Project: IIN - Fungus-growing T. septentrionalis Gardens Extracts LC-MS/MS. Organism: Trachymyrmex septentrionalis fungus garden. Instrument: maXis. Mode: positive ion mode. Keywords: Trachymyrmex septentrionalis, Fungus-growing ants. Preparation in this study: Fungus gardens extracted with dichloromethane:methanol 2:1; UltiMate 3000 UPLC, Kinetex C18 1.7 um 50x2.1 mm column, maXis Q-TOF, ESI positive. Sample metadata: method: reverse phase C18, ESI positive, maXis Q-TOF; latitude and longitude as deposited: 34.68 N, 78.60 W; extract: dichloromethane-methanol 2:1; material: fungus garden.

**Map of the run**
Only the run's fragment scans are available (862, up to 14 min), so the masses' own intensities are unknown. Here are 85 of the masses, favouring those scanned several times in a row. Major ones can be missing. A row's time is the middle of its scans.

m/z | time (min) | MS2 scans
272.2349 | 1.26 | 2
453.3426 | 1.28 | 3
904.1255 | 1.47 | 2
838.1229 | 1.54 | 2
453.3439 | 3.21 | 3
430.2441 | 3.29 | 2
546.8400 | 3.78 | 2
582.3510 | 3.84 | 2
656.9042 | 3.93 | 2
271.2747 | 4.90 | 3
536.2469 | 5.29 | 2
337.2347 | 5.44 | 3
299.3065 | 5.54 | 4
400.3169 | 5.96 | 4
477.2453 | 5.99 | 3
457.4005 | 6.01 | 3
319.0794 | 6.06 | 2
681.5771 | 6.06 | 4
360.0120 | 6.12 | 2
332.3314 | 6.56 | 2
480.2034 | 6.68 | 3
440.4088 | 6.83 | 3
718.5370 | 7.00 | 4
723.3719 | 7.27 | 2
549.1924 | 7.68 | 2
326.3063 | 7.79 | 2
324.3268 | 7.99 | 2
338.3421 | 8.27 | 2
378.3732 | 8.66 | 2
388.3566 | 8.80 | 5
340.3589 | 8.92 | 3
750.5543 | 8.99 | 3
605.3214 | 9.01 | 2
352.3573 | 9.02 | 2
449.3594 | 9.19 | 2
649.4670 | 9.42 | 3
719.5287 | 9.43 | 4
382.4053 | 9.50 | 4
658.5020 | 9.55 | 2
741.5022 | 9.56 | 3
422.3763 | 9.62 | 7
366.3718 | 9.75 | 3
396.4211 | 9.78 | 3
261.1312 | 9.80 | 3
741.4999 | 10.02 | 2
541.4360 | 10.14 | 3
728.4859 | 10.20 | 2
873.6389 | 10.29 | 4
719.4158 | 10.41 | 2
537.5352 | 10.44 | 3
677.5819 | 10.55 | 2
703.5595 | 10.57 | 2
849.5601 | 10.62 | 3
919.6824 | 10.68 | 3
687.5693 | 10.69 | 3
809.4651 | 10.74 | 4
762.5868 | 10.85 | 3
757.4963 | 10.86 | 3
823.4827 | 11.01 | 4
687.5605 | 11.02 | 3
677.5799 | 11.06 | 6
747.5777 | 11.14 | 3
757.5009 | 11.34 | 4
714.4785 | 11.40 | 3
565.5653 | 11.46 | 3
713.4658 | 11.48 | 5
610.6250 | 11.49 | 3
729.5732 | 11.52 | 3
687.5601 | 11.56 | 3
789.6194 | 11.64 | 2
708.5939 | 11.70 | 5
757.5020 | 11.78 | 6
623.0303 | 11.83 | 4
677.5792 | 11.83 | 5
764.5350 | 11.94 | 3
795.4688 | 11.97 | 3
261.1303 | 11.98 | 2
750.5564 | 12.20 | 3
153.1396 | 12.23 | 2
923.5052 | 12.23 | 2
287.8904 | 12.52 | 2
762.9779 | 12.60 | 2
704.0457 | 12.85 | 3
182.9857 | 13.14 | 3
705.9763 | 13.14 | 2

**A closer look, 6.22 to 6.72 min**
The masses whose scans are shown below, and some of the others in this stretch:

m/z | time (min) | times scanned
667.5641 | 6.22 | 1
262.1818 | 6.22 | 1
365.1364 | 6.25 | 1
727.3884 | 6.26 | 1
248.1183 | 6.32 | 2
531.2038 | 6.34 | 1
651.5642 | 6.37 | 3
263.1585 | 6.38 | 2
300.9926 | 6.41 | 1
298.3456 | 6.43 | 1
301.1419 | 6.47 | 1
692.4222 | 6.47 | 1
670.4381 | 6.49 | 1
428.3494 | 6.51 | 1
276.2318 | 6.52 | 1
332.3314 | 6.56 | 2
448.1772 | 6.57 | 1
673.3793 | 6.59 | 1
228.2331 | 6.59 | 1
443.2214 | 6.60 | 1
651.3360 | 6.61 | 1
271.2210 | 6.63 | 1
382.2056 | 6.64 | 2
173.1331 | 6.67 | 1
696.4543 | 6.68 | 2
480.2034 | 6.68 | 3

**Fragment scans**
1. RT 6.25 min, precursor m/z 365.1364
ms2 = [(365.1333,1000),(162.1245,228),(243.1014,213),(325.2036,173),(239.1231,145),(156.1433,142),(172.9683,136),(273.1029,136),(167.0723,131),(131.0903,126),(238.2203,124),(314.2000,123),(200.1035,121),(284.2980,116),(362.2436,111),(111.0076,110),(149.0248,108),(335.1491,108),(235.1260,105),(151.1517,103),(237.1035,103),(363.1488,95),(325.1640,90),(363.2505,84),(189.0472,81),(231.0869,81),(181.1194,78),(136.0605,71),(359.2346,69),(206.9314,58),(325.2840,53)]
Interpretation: Composition C20H22NaO5+; not identified further. This ion alone may not settle the call.

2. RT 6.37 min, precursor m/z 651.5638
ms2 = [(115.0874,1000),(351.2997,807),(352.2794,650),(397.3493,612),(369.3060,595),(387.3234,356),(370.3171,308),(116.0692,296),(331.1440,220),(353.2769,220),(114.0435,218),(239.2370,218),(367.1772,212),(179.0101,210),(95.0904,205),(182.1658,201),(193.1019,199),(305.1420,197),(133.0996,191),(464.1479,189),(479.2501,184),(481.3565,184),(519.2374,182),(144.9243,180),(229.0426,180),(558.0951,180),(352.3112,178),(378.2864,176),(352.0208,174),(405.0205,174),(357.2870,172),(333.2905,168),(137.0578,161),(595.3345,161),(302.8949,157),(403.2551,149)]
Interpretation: Small ions: 116.0692 C5H10NO2+, 115.0874 C5H11N2O+. No formula scored well. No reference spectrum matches.

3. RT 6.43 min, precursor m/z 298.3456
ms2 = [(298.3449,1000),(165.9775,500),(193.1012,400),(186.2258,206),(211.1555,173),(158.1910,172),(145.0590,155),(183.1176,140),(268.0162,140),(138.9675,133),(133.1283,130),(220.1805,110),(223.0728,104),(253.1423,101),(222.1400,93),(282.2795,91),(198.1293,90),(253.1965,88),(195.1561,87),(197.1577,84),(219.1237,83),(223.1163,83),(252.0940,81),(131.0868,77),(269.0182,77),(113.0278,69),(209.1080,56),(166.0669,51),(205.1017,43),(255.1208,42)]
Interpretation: Tentative composition C20H44N+. Some main peaks are unassigned, so the spectrum may be mixed.

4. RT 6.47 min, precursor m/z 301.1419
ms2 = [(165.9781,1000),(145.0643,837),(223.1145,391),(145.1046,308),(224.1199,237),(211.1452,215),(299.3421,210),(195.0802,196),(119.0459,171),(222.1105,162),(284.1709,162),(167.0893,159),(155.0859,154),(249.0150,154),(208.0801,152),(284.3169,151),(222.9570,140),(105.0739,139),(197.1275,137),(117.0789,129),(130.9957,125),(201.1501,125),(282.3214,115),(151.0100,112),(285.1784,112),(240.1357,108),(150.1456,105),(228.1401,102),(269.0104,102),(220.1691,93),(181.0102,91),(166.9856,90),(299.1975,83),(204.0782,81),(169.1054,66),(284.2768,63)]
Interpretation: Tentative composition C16H22NaO4+. This ion alone may not settle the call. Some main peaks are unassigned, so the spectrum may be mixed.

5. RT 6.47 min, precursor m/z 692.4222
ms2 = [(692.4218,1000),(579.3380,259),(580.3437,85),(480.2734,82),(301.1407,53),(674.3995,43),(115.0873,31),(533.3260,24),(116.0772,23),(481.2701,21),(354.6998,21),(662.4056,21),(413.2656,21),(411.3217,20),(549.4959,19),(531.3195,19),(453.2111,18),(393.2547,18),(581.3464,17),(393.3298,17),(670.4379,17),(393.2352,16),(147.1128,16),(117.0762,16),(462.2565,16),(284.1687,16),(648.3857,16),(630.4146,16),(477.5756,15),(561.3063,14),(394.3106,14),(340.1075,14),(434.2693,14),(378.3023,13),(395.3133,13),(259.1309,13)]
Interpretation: Tentative composition C33H59N5NaO9+. This ion alone may not settle the call.
Peak formulas, by exact mass:
  115.0873 C5H11N2O+
  147.1128 C6H15N2O2+
  393.3298 C20H45N2O5+
  434.2693 C19H41NNaO8+
  480.2734 C24H38N3O7+
  630.4146 C32H57N5NaO6+ (loss of CH2O3)
  648.3857 C32H55N3NaO9+ (loss of CH4N2)
  662.4056 C32H57N5NaO8+ (loss of CH2O)
  692.4218 precursor

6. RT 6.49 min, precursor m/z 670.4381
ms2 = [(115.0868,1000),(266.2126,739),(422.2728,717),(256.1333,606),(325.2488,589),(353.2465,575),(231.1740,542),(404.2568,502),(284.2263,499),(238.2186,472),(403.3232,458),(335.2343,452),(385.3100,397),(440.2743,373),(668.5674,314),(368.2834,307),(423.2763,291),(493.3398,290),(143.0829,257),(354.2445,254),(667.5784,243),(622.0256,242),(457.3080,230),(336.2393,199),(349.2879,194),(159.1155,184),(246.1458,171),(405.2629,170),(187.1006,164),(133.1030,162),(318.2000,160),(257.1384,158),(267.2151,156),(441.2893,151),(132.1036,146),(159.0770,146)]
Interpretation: C33H60N5O9+; most likely C33H59N5O9 as [M+H]+. No structure assigned.
Peak formulas, by exact mass:
  115.0868 C5H11N2O+
  159.0770 C6H11N2O3+
  159.1155 C12H15+
  231.1740 C16H23O+
  246.1458 C10H20N3O4+
  256.1333 C16H18NO2+
  266.2126 C16H28NO2+
  318.2000 C14H28N3O5+
  325.2488 C18H33N2O3+
  349.2879 C26H37+
  353.2465 C24H33O2+
  354.2445 C23H32NO2+
  385.3100 C26H41O2+
  403.3232 C26H43O3+
  404.2568 C22H34N3O4+
  441.2893 C18H41N4O8+
  457.3080 C20H45N2O9+
Ranked candidates for C33H59N5O9 [M+H]+:
  Stephensiolide I, CCCCCCCCCCCC(=O)NC1C(=O)NC(CO)C(=O)NC(CO)C(=O)NC(C(C)C)C(=O)NC(C(C)CC)C(=O)OC1C, p=38%
  none of these, p=62%

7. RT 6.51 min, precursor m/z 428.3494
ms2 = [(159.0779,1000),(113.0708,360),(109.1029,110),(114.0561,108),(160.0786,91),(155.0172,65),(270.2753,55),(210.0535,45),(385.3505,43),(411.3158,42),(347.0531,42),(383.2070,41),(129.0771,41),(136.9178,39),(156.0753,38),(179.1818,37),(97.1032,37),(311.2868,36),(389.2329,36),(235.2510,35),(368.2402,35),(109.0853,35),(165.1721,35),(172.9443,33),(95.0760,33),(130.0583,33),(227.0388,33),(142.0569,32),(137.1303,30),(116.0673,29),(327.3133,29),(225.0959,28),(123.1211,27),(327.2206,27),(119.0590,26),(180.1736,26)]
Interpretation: C23H46N3O4+; most likely C23H45N3O4 as [M+H]+. No structure assigned.
Peak formulas, by exact mass:
  113.0708 C5H9N2O+
  114.0561 C5H8NO2+
Ranked candidates for C23H45N3O4 [M+H]+:
  5-(carbamoylamino)-2-(heptadecanoylamino)pentanoic acid, CCCCCCCCCCCCCCCCC(=O)NC(CCCNC(N)=O)C(=O)O (in silico), p=5%
  none of these, p=95%

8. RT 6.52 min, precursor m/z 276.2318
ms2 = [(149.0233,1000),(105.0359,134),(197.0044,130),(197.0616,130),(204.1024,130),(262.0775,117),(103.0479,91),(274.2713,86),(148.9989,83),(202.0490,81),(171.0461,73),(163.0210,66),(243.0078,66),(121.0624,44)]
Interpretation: Tentative composition C18H30NO+. This scan alone may not settle the call. Some main peaks are unassigned, so the spectrum may be mixed.

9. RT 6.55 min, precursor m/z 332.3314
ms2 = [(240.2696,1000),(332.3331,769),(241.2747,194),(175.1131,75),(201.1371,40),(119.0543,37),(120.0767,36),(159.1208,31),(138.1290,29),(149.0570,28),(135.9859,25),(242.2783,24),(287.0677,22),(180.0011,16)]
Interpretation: [M]+ of C23H42N: Benzyl-dimethyl-tetradecylammonium, CCCCCCCCCCCCCC[N+](C)(C)Cc1ccccc1, or an isomer much like it. Likely class: Benzene and substituted derivatives.
Peak formulas, by exact mass:
  240.2696 C16H34N+ (loss of C7H8)
  332.3331 precursor

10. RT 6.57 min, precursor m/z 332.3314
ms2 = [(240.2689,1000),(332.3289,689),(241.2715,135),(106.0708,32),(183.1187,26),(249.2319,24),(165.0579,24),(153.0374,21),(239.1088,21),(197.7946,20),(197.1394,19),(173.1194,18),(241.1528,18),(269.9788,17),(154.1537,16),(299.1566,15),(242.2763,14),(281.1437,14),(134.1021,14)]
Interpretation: [M]+ of C23H42N: Benzyl-dimethyl-tetradecylammonium, CCCCCCCCCCCCCC[N+](C)(C)Cc1ccccc1, or an isomer much like it. Likely class: Benzene and substituted derivatives. This scan alone may not settle the call.
Peak formulas, by exact mass:
  240.2689 C16H34N+ (loss of C7H8)
  332.3289 precursor

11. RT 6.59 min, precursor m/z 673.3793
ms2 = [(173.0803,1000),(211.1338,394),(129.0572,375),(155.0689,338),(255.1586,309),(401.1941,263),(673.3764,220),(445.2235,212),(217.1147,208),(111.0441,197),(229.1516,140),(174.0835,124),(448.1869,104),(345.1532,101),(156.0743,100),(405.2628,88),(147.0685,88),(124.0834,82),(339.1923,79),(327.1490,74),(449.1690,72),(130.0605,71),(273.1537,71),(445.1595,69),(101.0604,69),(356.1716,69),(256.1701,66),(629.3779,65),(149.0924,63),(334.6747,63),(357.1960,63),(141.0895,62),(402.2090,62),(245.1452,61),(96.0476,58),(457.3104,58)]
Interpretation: Tentative composition C34H57O13+. This ion alone may not settle the call.
Peak formulas, by exact mass:
  101.0604 C5H9O2+
  111.0441 C6H7O2+
  155.0689 C8H11O3+
  173.0803 C8H13O4+
  211.1338 C12H19O3+
  255.1586 C14H23O4+
  339.1923 C22H27O3+
  345.1532 C16H25O8+
  405.2628 C24H37O5+
  673.3764 precursor

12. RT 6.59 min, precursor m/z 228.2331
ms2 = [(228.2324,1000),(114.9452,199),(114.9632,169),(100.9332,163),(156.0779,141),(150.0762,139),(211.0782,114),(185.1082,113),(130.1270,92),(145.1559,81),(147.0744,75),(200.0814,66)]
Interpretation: Tentative composition C14H30NO+. This scan alone may not settle the call. Some main peaks are unassigned, so the spectrum may be mixed.

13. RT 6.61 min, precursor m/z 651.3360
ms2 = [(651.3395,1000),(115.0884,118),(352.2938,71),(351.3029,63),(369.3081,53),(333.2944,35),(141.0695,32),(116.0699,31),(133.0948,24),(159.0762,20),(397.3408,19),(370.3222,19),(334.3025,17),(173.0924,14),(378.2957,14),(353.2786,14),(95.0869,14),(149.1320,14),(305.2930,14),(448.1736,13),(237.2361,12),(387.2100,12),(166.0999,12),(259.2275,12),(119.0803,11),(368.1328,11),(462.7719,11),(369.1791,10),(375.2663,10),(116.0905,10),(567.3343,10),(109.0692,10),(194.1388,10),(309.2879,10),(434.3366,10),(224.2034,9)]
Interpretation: Small ions: 141.0695 C11H9+, 119.0803 C4H11N2O2+, 116.0699 C5H10NO2+. No formula scored well. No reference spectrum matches.

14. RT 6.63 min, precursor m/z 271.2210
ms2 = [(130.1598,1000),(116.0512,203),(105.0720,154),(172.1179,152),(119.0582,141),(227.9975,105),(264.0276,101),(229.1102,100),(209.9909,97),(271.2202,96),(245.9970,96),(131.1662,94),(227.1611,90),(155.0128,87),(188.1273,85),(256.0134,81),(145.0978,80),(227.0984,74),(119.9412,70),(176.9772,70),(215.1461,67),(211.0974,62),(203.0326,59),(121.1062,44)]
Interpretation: Small ions: 172.1179 C6H14N5O+, 130.1598 C8H20N+. No formula scored well. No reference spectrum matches.

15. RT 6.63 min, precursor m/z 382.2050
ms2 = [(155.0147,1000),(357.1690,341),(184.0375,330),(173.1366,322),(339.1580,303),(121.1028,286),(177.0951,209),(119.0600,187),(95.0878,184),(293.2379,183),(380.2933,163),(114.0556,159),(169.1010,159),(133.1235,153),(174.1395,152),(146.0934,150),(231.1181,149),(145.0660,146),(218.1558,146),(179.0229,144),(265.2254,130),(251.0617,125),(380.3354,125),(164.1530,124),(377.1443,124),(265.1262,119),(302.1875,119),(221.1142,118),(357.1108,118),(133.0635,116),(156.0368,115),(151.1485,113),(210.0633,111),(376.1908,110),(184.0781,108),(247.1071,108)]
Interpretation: Small ions: 169.1010 C13H13+, 151.1485 C11H19+, 133.1235 C7H17O2+, 119.0600 C7H7N2+, 114.0556 C5H8NO2+. No formula scored well. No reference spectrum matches.

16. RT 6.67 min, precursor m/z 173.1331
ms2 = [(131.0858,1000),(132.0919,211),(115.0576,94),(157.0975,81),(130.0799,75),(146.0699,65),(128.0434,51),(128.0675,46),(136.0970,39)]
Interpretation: Tentative composition C13H17+.
Peak formulas, by exact mass:
  131.0858 C10H11+ (loss of C3H6)

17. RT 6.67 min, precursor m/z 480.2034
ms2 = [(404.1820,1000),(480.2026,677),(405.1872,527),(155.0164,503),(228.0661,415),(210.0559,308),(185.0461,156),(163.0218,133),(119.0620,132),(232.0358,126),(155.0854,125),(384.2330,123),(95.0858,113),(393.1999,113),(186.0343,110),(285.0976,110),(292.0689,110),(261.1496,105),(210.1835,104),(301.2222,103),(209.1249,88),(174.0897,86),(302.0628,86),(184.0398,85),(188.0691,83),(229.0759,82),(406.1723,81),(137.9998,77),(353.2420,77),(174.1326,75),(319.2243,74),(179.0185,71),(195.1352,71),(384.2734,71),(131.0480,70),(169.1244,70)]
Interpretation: Small ions: 155.0854 C12H11+, 95.0858 C7H11+. No formula scored well. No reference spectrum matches.

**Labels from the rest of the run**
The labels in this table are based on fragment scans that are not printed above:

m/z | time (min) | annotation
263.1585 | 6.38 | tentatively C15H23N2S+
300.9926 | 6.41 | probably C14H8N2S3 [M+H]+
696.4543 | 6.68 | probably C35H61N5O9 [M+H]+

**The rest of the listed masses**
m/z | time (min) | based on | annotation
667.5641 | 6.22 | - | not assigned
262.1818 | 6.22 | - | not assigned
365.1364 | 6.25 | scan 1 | probably C20H22NaO5+
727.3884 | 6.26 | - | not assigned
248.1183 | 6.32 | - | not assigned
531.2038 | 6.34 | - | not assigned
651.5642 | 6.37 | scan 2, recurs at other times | not assigned (perhaps background, or a peak's tail)
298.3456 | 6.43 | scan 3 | tentatively C20H44N+ (the spectrum may be mixed)
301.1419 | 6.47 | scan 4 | tentatively C16H22NaO4+ (the spectrum may be mixed)
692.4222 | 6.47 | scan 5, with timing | probably [M+Na]+ of the molecule that gives 670.4381 (C33H59N5O9)
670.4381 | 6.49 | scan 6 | probably C33H59N5O9 [M+H]+
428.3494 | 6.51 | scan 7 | probably C23H45N3O4 [M+H]+
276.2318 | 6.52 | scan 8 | tentatively C18H30NO+ (the spectrum may be mixed)
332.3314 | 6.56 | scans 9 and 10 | Benzyl-dimethyl-tetradecylammonium or an isomer, C23H42N [M]+, usually a lab contaminant
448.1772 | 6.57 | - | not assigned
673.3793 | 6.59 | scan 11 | tentatively C34H57O13+
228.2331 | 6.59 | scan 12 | tentatively C14H30NO+ (the spectrum may be mixed)
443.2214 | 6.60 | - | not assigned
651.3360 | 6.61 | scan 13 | not assigned
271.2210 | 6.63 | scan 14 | not assigned
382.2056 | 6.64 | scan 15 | not assigned
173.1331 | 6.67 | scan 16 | tentatively C13H17+
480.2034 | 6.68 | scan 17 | not assigned

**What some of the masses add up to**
- At 6.49 min, 2 masses probably come from one molecule, C33H59N5O9: 670.4381 [M+H]+ and 692.4222 [M+Na]+.